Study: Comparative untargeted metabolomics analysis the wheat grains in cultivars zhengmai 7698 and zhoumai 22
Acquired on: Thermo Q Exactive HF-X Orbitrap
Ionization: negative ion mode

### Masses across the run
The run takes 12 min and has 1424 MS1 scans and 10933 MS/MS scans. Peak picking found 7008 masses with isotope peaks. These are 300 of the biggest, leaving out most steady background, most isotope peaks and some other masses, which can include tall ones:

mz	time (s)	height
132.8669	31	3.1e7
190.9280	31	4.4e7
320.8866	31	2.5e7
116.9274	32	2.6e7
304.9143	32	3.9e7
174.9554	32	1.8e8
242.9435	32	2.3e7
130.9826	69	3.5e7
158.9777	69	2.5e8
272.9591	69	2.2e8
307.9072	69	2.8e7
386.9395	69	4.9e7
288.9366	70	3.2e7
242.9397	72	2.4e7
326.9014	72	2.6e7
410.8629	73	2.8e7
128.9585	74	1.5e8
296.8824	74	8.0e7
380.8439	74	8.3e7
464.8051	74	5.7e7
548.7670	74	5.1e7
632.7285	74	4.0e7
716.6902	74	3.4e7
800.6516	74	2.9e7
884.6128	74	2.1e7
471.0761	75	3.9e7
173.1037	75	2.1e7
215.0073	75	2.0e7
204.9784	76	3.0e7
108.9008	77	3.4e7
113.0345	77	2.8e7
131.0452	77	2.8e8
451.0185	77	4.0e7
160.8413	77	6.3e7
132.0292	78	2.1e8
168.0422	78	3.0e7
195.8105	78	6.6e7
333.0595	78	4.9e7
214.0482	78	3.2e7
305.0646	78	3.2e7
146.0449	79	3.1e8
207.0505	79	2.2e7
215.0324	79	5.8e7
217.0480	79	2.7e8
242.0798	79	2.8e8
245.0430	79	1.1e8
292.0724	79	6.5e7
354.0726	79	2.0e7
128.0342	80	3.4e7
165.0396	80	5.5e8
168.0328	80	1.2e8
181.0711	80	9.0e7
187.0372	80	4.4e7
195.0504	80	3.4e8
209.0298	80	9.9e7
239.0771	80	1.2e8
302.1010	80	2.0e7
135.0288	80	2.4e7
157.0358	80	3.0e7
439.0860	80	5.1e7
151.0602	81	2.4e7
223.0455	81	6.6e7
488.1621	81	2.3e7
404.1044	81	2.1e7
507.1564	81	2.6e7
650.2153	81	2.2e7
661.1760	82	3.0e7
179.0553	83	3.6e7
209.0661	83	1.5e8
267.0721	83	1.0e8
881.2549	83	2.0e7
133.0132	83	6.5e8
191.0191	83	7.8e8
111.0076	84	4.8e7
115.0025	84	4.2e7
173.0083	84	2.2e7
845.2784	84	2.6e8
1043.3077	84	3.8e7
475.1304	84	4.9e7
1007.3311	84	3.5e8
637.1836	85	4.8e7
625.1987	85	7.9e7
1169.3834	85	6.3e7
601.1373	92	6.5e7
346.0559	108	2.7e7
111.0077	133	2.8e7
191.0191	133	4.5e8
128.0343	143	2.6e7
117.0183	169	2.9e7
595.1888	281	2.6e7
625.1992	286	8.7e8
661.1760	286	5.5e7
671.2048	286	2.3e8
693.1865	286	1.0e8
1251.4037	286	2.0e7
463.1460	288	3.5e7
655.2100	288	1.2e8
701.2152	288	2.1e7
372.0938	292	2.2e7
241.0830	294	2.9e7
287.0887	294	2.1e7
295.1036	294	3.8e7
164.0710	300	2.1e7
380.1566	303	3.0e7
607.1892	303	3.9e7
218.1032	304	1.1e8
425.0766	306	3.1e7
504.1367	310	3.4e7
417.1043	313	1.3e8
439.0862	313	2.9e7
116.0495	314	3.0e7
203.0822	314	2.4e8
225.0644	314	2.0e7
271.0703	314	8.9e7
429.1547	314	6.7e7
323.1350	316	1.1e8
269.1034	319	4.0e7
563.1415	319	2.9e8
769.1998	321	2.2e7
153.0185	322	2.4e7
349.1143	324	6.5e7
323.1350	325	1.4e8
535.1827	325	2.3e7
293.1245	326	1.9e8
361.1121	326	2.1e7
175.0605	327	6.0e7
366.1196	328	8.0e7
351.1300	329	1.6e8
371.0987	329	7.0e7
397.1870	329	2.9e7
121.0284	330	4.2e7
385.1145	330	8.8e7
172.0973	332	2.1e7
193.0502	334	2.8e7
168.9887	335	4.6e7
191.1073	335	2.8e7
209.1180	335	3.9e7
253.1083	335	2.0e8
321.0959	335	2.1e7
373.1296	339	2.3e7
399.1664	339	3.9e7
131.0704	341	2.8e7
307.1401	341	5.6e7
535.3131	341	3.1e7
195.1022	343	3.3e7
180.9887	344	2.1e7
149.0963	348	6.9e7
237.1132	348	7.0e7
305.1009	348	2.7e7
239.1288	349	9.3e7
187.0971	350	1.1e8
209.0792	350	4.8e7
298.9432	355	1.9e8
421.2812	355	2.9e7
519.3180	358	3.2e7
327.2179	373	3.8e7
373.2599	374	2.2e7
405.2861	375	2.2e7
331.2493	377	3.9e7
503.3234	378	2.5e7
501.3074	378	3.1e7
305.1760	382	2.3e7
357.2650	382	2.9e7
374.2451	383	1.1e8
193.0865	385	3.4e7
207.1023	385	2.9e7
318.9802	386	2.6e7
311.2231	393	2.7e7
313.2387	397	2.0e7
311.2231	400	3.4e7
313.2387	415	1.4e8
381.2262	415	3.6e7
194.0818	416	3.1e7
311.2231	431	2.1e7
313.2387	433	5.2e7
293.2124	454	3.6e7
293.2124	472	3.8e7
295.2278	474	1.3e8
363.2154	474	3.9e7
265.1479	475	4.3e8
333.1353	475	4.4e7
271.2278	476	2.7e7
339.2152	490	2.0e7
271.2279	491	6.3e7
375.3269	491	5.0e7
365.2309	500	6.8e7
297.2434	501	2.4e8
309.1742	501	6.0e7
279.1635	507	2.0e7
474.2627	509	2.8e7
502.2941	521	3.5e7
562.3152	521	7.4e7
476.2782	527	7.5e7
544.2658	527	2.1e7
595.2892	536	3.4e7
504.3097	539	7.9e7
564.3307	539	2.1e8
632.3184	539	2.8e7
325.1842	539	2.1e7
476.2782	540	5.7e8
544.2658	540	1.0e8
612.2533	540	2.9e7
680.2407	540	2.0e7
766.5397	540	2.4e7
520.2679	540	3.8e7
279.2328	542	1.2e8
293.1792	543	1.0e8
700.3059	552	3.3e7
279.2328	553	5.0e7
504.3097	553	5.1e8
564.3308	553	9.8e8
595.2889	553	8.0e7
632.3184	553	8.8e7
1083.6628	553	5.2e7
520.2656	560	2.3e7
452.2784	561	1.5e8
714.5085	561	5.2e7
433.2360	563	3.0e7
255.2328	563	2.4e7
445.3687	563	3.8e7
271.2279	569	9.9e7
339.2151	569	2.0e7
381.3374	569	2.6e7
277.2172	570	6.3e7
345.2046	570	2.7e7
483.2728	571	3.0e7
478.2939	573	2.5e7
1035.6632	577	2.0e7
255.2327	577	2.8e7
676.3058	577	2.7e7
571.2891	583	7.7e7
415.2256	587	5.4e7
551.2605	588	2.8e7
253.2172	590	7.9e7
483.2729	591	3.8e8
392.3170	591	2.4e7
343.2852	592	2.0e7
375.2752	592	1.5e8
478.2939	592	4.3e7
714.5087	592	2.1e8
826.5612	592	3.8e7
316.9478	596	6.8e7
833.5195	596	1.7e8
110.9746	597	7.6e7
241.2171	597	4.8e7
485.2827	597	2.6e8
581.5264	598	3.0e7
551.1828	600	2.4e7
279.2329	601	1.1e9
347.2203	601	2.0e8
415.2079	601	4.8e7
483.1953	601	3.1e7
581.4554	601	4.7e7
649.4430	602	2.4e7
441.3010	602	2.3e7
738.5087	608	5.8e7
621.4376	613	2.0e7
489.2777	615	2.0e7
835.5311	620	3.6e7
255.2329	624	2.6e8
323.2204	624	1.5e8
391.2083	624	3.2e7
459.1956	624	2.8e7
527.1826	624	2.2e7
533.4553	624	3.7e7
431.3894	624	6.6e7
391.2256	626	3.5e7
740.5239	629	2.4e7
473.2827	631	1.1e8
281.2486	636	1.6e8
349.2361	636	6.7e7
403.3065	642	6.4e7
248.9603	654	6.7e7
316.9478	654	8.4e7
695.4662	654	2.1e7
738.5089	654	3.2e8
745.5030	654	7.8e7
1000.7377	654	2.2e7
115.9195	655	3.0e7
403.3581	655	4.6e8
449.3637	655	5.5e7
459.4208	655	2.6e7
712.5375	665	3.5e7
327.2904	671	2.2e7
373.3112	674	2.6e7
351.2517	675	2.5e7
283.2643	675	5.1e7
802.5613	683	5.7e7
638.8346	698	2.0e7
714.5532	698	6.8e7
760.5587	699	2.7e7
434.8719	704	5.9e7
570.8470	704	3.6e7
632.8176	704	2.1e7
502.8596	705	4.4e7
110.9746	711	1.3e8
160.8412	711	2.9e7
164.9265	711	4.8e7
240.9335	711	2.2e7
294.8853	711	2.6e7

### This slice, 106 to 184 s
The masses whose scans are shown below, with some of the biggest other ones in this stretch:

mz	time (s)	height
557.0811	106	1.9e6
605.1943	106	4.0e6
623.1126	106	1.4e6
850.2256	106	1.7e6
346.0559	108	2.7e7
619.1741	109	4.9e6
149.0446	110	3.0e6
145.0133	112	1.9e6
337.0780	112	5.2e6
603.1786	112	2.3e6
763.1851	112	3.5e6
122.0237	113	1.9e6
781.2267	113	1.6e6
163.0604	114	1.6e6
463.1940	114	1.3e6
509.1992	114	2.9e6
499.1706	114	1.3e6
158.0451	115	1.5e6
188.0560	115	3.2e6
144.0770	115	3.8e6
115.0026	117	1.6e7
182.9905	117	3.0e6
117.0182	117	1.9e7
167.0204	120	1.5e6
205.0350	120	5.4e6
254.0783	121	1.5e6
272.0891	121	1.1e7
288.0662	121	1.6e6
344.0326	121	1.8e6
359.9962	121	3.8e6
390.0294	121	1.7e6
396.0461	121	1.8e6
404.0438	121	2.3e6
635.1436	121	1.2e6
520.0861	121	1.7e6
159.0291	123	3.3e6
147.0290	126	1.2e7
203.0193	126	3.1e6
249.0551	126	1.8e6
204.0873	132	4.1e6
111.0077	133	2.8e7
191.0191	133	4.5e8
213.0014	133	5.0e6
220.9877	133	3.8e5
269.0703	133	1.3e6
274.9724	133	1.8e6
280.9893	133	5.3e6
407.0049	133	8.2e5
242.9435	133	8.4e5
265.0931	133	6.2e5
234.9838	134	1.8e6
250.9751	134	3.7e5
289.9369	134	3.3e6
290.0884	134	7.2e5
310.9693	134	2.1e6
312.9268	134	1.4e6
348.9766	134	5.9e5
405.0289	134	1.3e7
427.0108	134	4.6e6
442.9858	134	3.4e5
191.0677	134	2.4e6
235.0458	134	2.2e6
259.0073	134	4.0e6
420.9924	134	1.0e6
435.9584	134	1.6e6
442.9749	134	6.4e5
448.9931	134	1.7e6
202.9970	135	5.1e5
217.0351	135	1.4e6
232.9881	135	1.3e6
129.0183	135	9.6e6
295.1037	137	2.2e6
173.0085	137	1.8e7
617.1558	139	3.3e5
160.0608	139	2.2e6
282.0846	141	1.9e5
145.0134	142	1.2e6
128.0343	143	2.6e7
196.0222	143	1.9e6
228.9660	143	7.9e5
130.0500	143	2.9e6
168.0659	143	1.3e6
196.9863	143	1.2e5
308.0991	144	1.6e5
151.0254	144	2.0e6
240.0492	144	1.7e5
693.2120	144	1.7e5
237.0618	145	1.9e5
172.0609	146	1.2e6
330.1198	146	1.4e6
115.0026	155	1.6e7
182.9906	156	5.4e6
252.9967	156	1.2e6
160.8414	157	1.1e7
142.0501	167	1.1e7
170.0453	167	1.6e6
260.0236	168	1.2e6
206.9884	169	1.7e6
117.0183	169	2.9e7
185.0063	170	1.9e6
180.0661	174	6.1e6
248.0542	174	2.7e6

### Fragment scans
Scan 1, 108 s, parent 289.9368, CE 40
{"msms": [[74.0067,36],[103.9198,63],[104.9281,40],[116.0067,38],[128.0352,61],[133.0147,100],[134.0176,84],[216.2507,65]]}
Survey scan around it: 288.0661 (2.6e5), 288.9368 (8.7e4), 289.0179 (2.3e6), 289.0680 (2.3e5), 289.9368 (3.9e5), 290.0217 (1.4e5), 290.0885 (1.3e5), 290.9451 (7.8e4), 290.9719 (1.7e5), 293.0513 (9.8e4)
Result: Reads as inorganic or metal-containing ion. This scan alone may not settle the call.

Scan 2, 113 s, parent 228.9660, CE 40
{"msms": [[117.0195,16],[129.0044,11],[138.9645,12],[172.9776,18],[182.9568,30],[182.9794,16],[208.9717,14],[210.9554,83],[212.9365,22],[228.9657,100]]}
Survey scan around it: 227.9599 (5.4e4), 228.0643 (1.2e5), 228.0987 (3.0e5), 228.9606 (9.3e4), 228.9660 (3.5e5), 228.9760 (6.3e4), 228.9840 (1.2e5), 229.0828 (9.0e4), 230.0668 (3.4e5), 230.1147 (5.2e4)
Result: Reads as inorganic or metal-containing ion. The spectrum may be mixed.

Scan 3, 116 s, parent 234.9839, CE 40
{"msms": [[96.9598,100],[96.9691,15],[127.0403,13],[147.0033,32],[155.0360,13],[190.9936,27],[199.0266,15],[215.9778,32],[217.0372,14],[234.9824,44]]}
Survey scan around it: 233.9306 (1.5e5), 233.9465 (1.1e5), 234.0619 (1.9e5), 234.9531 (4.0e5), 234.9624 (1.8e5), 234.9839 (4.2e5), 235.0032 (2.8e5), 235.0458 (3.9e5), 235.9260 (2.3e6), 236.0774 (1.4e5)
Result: No confident match or formula. The spectrum may be mixed.

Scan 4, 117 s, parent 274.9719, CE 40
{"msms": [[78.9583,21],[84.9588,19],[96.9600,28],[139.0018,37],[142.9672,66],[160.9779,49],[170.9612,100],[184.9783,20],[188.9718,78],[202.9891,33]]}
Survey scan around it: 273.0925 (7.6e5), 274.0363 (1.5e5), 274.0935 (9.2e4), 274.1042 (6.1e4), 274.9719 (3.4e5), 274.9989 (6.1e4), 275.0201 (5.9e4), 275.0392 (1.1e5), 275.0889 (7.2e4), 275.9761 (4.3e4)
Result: Reads as inorganic or metal-containing ion.

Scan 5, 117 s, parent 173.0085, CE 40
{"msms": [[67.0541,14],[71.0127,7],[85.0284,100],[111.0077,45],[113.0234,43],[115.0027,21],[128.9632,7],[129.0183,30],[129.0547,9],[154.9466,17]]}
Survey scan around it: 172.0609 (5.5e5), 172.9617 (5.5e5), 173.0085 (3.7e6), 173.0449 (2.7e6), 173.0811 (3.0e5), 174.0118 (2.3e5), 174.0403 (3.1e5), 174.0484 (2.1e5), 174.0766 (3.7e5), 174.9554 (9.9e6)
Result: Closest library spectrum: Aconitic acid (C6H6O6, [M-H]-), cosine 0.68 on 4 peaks; too weak to name it. Formula candidates: C6H5O6-, score 0.84. If C6H5O6-: fragments: 129.0183 C5H5O4-, 115.0027 C4H3O4-, 111.0077 C5H3O3-, 85.0284 C4H5O2-, 71.0127 C3H3O2-. Losses from the precursor: CO2 to 129.0183. The spectrum may be mixed.

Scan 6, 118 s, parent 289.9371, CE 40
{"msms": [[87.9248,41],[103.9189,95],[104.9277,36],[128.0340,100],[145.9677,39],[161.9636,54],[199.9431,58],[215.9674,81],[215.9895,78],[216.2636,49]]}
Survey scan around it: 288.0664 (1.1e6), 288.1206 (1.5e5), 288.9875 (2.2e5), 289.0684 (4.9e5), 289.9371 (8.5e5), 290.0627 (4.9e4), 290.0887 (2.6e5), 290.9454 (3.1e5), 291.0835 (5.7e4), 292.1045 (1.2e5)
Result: Reads as inorganic or metal-containing ion.

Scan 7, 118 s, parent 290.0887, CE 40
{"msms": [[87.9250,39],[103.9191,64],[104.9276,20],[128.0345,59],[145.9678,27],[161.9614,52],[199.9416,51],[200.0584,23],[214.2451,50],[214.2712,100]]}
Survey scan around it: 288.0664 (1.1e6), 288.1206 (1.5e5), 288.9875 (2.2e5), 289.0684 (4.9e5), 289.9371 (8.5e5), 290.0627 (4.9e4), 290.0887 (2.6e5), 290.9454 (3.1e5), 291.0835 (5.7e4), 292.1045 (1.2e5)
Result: Ion formula probably C11H16NO8-. Some main peaks are unassigned, so the spectrum may be mixed. The spectrum may be mixed.

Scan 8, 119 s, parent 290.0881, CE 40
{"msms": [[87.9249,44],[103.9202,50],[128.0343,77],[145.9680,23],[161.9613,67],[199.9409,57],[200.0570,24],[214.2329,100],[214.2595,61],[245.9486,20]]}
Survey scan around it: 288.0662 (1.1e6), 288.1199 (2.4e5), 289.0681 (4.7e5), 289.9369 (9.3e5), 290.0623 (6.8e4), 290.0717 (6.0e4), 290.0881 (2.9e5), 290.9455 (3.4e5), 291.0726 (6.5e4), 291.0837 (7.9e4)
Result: Ion C11H16NO8-, likely [M-H]- of C11H17NO8; structure open. Some main peaks are unassigned, so the spectrum may be mixed. The spectrum may be mixed.

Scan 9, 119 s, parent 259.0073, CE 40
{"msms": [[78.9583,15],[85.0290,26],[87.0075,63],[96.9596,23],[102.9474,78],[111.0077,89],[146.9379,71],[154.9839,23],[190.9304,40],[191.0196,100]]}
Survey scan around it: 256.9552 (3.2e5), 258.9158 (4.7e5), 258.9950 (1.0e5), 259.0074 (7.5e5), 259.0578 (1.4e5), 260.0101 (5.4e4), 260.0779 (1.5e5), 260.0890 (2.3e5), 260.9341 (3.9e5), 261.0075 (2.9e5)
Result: Composition C7H8NaO9-; not identified further. This ion alone may not settle the call.

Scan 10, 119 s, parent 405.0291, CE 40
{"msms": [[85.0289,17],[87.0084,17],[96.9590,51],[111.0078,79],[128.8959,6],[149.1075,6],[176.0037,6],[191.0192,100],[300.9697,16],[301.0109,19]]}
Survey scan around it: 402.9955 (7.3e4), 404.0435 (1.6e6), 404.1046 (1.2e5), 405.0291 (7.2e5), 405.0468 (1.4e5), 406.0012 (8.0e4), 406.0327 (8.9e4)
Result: Formula candidates: C10H19N2O9P2S-, score 0.14.

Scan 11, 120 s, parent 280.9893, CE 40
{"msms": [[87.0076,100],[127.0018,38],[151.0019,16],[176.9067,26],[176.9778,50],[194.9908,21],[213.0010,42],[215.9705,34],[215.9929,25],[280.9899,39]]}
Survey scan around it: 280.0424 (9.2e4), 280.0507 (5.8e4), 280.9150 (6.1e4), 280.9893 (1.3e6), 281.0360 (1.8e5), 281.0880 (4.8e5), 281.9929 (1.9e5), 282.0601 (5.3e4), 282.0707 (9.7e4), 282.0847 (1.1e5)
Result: No confident match or formula.

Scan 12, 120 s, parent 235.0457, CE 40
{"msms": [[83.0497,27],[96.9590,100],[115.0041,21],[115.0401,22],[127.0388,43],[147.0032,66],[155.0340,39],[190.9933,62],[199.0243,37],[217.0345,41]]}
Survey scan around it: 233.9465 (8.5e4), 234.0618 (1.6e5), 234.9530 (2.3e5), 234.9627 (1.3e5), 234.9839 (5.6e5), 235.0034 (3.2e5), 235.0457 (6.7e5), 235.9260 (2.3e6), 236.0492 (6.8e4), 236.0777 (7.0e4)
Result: Ion formula probably C8H11O8-. This scan alone may not settle the call. The spectrum may be mixed.

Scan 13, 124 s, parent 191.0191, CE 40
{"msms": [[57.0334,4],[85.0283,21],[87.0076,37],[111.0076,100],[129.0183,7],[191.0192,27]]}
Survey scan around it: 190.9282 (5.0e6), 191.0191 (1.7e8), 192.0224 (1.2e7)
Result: C6H8O7, seen as [M-H]-. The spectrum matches Citric acid, O=C(O)CC(O)(CC(=O)O)C(=O)O (MSI level 2). A positional isomer or stereoisomer could give the same spectrum. Belongs to Organic acids and derivatives / Carboxylic acids and derivatives.
Peaks:
191.0192: precursor
129.0183: C5H5O4-
111.0076: C5H3O3-
87.0076: C3H3O3-
85.0283: C4H5O2-
57.0334: C3H5O-

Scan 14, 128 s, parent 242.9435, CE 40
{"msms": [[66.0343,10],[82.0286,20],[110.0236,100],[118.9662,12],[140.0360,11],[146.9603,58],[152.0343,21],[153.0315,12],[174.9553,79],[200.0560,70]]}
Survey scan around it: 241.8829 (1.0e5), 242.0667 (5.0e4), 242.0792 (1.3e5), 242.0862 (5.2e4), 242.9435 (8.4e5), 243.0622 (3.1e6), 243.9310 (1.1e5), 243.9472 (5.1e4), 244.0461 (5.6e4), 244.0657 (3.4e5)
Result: Not annotated. The spectrum may be mixed.

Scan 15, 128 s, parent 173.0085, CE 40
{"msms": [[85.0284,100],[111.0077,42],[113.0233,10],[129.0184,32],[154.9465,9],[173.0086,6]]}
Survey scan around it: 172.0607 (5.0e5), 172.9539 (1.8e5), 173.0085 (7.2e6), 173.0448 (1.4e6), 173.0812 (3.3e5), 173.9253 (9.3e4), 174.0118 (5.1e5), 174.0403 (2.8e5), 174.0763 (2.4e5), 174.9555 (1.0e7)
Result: [M-H]- of C6H6O6, probably Aconitic acid, O=C(O)C=C(CC(=O)O)C(=O)O. Class: Carboxylic acids and derivatives.
Peaks:
173.0086: precursor
129.0184: C5H5O4-
111.0077: C5H3O3-
85.0284: C4H5O2-
Possible structures for C6H6O6 [M-H]- (probability):
Aconitic acid, O=C(O)C=C(CC(=O)O)C(=O)O, p=0.86
not listed, p=0.14

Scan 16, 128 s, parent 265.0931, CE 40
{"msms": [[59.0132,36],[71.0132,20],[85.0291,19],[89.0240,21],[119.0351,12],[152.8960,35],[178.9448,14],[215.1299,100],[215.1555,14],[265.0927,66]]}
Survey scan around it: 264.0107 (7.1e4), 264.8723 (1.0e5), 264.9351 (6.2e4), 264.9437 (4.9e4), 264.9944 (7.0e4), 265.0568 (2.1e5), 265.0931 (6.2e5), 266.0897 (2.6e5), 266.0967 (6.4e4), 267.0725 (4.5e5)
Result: Ion formula probably C10H17O8-.

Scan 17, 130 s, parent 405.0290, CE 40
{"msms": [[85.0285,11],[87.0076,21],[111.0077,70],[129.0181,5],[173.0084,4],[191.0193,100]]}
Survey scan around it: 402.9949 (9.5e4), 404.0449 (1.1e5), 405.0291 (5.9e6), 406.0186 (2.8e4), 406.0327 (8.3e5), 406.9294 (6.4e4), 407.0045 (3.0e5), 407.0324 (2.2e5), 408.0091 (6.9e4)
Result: Comes out with scan 13, and the two masses fit one molecule, C6H8O7, as [M-H]- there and [2M+Na-2H]- here. Without that clue: C18H13O9S- fits the precursor's mass; [M-H]- of C18H14O9S. Structure not assigned.
Peaks:
191.0193: C6H7O7-
173.0084: C6H5O6-
129.0181: C5H5O4-
111.0077: C5H3O3-
87.0076: C3H3O3-
85.0285: C4H5O2-

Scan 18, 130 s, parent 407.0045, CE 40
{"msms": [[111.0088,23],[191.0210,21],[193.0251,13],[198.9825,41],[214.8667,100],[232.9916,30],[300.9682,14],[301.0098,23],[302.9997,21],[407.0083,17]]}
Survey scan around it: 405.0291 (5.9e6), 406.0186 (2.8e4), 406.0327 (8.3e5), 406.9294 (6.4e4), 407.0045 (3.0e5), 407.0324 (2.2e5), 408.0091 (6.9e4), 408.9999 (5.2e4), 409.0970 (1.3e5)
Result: No confident match or formula.

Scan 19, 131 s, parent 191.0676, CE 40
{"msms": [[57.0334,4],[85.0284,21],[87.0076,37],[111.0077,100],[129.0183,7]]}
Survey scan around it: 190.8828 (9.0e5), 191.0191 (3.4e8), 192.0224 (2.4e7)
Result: Ion formula probably C6H11N2O5-. The spectrum may be mixed.
Peaks:
129.0183: C5H5O4-
111.0077: C5H3O3-
87.0076: C3H3O3-
85.0284: C4H5O2-
57.0334: C3H5O-

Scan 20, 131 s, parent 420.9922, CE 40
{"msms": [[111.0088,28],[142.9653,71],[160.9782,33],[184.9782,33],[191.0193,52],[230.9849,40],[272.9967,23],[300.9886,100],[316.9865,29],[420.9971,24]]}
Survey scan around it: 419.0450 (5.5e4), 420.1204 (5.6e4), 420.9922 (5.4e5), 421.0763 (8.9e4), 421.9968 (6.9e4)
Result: Unknown.

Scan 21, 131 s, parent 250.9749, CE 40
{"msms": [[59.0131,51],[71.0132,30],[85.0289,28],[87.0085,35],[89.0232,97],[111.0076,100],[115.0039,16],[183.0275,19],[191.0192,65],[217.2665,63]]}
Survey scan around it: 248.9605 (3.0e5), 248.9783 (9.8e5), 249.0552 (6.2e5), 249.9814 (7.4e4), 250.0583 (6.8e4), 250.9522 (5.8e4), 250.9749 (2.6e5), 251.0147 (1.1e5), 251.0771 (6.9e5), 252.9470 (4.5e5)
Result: Not annotated. The spectrum may be mixed.

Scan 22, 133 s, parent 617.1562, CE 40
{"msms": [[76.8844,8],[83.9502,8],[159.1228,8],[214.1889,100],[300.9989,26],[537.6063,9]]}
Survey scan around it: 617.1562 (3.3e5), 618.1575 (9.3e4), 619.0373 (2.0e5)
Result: No confident match or formula.

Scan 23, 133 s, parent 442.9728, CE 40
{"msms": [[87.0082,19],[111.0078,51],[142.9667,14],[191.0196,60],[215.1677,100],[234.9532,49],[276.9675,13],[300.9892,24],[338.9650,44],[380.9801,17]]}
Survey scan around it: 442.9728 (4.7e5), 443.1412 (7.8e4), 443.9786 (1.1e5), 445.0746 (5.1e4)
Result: Not annotated.

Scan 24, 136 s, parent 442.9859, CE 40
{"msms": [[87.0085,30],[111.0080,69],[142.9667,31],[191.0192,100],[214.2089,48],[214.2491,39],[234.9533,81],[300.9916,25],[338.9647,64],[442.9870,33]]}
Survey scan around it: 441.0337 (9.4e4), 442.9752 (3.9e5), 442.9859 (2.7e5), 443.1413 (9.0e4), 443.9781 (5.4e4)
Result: Not annotated. The spectrum may be mixed.

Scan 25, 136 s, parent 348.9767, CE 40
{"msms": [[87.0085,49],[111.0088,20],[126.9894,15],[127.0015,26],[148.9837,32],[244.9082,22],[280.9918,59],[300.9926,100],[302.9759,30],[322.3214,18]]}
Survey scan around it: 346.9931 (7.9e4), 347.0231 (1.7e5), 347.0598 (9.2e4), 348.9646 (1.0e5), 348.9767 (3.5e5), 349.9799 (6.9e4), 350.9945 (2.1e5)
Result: Unknown.

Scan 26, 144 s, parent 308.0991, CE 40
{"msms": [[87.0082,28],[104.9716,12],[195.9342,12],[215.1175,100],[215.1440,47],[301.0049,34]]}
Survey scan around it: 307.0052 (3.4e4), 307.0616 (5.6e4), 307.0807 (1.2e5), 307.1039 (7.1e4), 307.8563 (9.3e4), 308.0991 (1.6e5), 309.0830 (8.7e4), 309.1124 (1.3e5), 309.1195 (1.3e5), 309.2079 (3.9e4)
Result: Ion formula probably C11H18NO9-. This scan alone may not settle the call.

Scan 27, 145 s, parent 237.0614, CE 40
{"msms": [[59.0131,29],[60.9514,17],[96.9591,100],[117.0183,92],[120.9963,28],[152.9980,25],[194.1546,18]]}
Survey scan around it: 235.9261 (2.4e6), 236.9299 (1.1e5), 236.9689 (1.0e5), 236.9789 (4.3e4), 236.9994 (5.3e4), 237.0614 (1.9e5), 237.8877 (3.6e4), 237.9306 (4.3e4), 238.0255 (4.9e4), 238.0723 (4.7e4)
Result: Ion formula probably C8H13O8-. This scan alone may not settle the call. The spectrum may be mixed.

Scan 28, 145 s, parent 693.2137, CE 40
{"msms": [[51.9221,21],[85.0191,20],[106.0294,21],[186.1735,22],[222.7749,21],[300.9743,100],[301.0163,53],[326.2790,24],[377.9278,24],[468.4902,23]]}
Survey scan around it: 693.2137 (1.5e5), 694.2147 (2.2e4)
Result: Formula candidates: C23H41N4O18S-, score 0.23.

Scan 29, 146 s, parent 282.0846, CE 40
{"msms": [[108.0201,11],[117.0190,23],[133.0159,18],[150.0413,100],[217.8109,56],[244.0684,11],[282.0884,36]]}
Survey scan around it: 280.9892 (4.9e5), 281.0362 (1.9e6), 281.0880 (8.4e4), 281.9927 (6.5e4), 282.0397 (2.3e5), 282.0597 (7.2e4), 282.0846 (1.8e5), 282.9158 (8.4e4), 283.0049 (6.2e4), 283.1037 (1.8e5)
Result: [M-H]- of C10H13N5O5, probably Guanosine, Nc1nc2c(ncn2C2OC(CO)C(O)C2O)c(=O)[nH]1. Class: Purine nucleosides. The spectrum may be mixed.
Peaks:
150.0413: C5H4N5O- (piece *n1cnc2c(=O)[nH]c(N)nc21)
108.0201: C4H2N3O-
Possible structures for C10H13N5O5 [M-H]- (probability):
Guanosine, Nc1nc2c(ncn2C2OC(CO)C(O)C2O)c(=O)[nH]1, p=0.77
not listed, p=0.23

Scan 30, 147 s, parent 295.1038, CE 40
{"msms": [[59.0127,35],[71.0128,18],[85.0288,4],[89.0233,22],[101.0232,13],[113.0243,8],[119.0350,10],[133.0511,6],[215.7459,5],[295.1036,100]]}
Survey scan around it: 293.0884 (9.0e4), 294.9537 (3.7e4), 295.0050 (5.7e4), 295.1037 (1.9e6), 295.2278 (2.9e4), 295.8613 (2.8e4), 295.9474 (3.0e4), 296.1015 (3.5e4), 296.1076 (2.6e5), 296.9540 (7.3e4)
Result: Formula candidates: C12H15N4O5-, score 0.20. Losses from the precursor: C6H10O5 to 133.0511.

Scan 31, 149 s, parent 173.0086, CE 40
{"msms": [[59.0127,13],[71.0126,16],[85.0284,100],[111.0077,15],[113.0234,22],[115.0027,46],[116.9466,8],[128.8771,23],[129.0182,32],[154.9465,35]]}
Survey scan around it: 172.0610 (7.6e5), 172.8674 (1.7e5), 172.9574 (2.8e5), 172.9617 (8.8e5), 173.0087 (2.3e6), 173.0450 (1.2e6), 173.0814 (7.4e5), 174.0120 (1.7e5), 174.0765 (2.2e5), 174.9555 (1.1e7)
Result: Ion formula probably C6H5O6-. The spectrum may be mixed.
Peaks:
129.0182: C5H5O4-
115.0027: C4H3O4-
111.0077: C5H3O3-
85.0284: C4H5O2-
71.0126: C3H3O2-
59.0127: C2H3O2-

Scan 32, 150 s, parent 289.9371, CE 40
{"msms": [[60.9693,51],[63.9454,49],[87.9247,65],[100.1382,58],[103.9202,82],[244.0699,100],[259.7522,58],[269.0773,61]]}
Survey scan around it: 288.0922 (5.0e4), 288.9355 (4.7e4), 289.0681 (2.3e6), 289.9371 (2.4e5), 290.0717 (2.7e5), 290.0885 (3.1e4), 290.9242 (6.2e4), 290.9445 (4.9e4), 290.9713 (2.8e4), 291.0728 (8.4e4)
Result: Reads as inorganic or metal-containing ion. The spectrum may be mixed.

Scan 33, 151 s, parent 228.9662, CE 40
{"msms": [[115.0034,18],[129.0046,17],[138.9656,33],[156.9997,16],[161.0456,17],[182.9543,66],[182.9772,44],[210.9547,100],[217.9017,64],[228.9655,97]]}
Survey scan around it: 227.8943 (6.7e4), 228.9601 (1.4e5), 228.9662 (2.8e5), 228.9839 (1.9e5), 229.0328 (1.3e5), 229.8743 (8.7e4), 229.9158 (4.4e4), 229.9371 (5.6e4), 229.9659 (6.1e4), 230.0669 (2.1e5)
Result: Reads as inorganic or metal-containing ion. This scan alone may not settle the call. The spectrum may be mixed.

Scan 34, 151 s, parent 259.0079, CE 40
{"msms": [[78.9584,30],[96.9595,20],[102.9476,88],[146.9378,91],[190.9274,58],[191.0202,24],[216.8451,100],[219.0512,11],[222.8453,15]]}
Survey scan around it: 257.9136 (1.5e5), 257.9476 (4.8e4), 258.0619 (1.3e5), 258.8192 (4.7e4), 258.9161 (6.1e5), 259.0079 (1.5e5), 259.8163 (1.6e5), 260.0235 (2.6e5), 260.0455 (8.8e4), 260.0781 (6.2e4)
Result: This mass peaks at the same time as that of scan 13, and the two masses fit one molecule, C6H8O7, as [M-H]- there and [M-H+HCOONa]- here. Without that clue: Reads as inorganic or metal-containing ion. The spectrum may be mixed.

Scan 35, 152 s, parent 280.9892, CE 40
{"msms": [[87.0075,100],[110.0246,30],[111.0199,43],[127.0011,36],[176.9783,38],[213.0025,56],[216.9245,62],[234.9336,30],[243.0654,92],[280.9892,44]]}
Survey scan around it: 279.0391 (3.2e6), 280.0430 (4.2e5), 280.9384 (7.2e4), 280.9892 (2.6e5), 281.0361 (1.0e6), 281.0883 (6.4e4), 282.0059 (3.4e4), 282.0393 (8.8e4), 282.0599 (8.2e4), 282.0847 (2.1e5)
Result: No annotation. The spectrum may be mixed.

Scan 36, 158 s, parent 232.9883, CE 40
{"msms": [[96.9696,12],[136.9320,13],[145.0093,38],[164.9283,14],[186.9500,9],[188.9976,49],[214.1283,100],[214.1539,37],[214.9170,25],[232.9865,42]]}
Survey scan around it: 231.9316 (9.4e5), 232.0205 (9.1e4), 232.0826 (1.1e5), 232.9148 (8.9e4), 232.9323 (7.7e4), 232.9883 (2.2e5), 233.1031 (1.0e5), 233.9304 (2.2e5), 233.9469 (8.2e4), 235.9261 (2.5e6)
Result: Losses from the precursor: CO2 to 188.9976. The spectrum may be mixed.

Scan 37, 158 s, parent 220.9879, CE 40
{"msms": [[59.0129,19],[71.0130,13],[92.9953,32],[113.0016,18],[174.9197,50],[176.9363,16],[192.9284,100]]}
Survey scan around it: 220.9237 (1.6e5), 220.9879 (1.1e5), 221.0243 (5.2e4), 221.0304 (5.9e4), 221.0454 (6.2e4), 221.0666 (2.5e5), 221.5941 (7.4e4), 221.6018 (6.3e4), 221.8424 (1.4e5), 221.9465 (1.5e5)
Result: Reads as inorganic or metal-containing ion. The spectrum may be mixed.

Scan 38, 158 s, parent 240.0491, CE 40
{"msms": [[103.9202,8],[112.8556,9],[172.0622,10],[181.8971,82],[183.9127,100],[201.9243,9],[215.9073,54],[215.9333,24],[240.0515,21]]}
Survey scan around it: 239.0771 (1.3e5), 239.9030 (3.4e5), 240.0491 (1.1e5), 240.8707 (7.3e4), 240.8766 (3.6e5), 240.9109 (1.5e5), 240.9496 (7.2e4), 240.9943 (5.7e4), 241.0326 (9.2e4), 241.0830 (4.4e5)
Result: Reads as inorganic or metal-containing ion. The spectrum may be mixed.

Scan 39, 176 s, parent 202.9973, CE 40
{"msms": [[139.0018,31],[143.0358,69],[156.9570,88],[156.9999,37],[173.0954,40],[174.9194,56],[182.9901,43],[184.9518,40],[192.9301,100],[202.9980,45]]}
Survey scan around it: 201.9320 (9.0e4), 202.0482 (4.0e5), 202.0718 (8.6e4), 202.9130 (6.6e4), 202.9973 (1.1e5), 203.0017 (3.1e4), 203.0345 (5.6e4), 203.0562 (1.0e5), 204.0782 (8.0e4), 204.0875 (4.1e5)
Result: Reads as inorganic or metal-containing ion. The spectrum may be mixed.

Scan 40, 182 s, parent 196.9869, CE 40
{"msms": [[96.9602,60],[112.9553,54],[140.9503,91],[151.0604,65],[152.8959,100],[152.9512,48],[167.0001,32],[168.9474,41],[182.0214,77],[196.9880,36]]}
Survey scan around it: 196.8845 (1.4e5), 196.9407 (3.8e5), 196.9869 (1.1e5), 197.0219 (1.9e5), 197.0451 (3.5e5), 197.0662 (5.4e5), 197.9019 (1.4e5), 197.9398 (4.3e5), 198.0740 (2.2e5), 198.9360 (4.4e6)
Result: Reads as inorganic or metal-containing ion. The spectrum may be mixed.

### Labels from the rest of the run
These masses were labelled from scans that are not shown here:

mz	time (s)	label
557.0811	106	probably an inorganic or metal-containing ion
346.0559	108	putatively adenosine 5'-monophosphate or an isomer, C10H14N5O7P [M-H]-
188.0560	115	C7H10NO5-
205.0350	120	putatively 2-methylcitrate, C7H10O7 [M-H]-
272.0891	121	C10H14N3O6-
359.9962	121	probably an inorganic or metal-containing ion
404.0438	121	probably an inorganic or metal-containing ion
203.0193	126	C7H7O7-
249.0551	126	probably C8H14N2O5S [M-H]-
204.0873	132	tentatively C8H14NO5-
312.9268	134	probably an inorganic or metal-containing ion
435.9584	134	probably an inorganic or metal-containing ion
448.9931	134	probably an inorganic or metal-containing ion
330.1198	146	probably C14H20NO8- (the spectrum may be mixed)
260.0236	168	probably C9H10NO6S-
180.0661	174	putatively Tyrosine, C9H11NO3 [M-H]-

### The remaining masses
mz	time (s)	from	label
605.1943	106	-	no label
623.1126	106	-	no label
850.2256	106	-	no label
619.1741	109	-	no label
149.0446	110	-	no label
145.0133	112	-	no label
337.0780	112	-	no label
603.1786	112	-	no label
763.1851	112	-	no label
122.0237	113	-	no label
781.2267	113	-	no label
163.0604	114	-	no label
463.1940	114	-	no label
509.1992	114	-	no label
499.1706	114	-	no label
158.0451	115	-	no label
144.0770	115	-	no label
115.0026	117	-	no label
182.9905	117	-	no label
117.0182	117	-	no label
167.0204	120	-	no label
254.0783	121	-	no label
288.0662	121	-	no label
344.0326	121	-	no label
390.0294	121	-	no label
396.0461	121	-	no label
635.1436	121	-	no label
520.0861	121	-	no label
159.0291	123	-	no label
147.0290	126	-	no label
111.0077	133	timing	probably an in-source fragment of the molecule that gives 191.0191 (putatively Citric acid)
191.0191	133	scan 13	putatively Citric acid, C6H8O7 [M-H]-
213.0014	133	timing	probably [M+Na-2H]- of the molecule that gives 191.0191 (putatively Citric acid)
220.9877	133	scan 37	probably an inorganic or metal-containing ion
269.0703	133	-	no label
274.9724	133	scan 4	probably an inorganic or metal-containing ion
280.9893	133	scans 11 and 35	no label
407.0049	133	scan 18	no label
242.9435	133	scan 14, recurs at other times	no label (perhaps background, or a peak's tail)
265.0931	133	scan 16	tentatively C10H17O8-
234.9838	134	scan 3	no label
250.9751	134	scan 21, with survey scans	probably an isotope peak of 248.9783
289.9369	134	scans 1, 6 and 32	probably an inorganic or metal-containing ion
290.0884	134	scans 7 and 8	probably C11H17NO8 [M-H]- (the spectrum may be mixed)
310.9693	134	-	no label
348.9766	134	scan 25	no label
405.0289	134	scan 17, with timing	probably C18H14O9S [M-H]-, though it may just be [2M+Na-2H]- of the molecule that gives 191.0191 (putatively Citric acid)
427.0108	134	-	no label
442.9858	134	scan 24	no label
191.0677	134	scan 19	tentatively C6H11N2O5- (the spectrum may be mixed)
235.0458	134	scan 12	tentatively C8H11O8- (the spectrum may be mixed)
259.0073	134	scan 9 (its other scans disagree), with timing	probably [M-H+HCOONa]- of the molecule that gives 191.0191 (putatively Citric acid)
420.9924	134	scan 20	no label
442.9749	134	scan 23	no label
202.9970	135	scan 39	probably an inorganic or metal-containing ion
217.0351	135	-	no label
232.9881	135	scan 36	no label
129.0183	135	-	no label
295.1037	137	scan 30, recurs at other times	no label (perhaps background, or a peak's tail)
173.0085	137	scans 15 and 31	likely Aconitic acid, C6H6O6 [M-H]-
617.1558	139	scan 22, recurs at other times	no label (perhaps background, or a peak's tail)
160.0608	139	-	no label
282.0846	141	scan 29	likely Guanosine, C10H13N5O5 [M-H]- (the spectrum may be mixed)
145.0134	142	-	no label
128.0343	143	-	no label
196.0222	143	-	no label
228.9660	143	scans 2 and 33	probably an inorganic or metal-containing ion
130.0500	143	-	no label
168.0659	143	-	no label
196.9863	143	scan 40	probably an inorganic or metal-containing ion
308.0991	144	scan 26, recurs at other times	tentatively C11H18NO9- (perhaps background, or a peak's tail)
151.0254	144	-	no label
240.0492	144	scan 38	probably an inorganic or metal-containing ion
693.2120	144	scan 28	no label
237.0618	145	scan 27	tentatively C8H13O8- (the spectrum may be mixed)
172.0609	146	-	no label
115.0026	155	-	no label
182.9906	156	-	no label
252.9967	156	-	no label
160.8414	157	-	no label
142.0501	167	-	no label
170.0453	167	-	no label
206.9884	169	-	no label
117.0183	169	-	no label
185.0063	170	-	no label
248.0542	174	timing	probably [M-H+HCOONa]- of the molecule that gives 180.0661 (putatively Tyrosine)

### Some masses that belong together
- At 133 s, 4 masses probably come from one molecule, putatively Citric acid (C6H8O7): 191.0191 [M-H]-, 213.0014 [M+Na-2H]-, 259.0073 [M-H+HCOONa]- and 111.0077 fragment.
- At 174 s, 2 masses probably come from one molecule, putatively Tyrosine (C9H11NO3): 180.0661 [M-H]- and 248.0542 [M-H+HCOONa]-.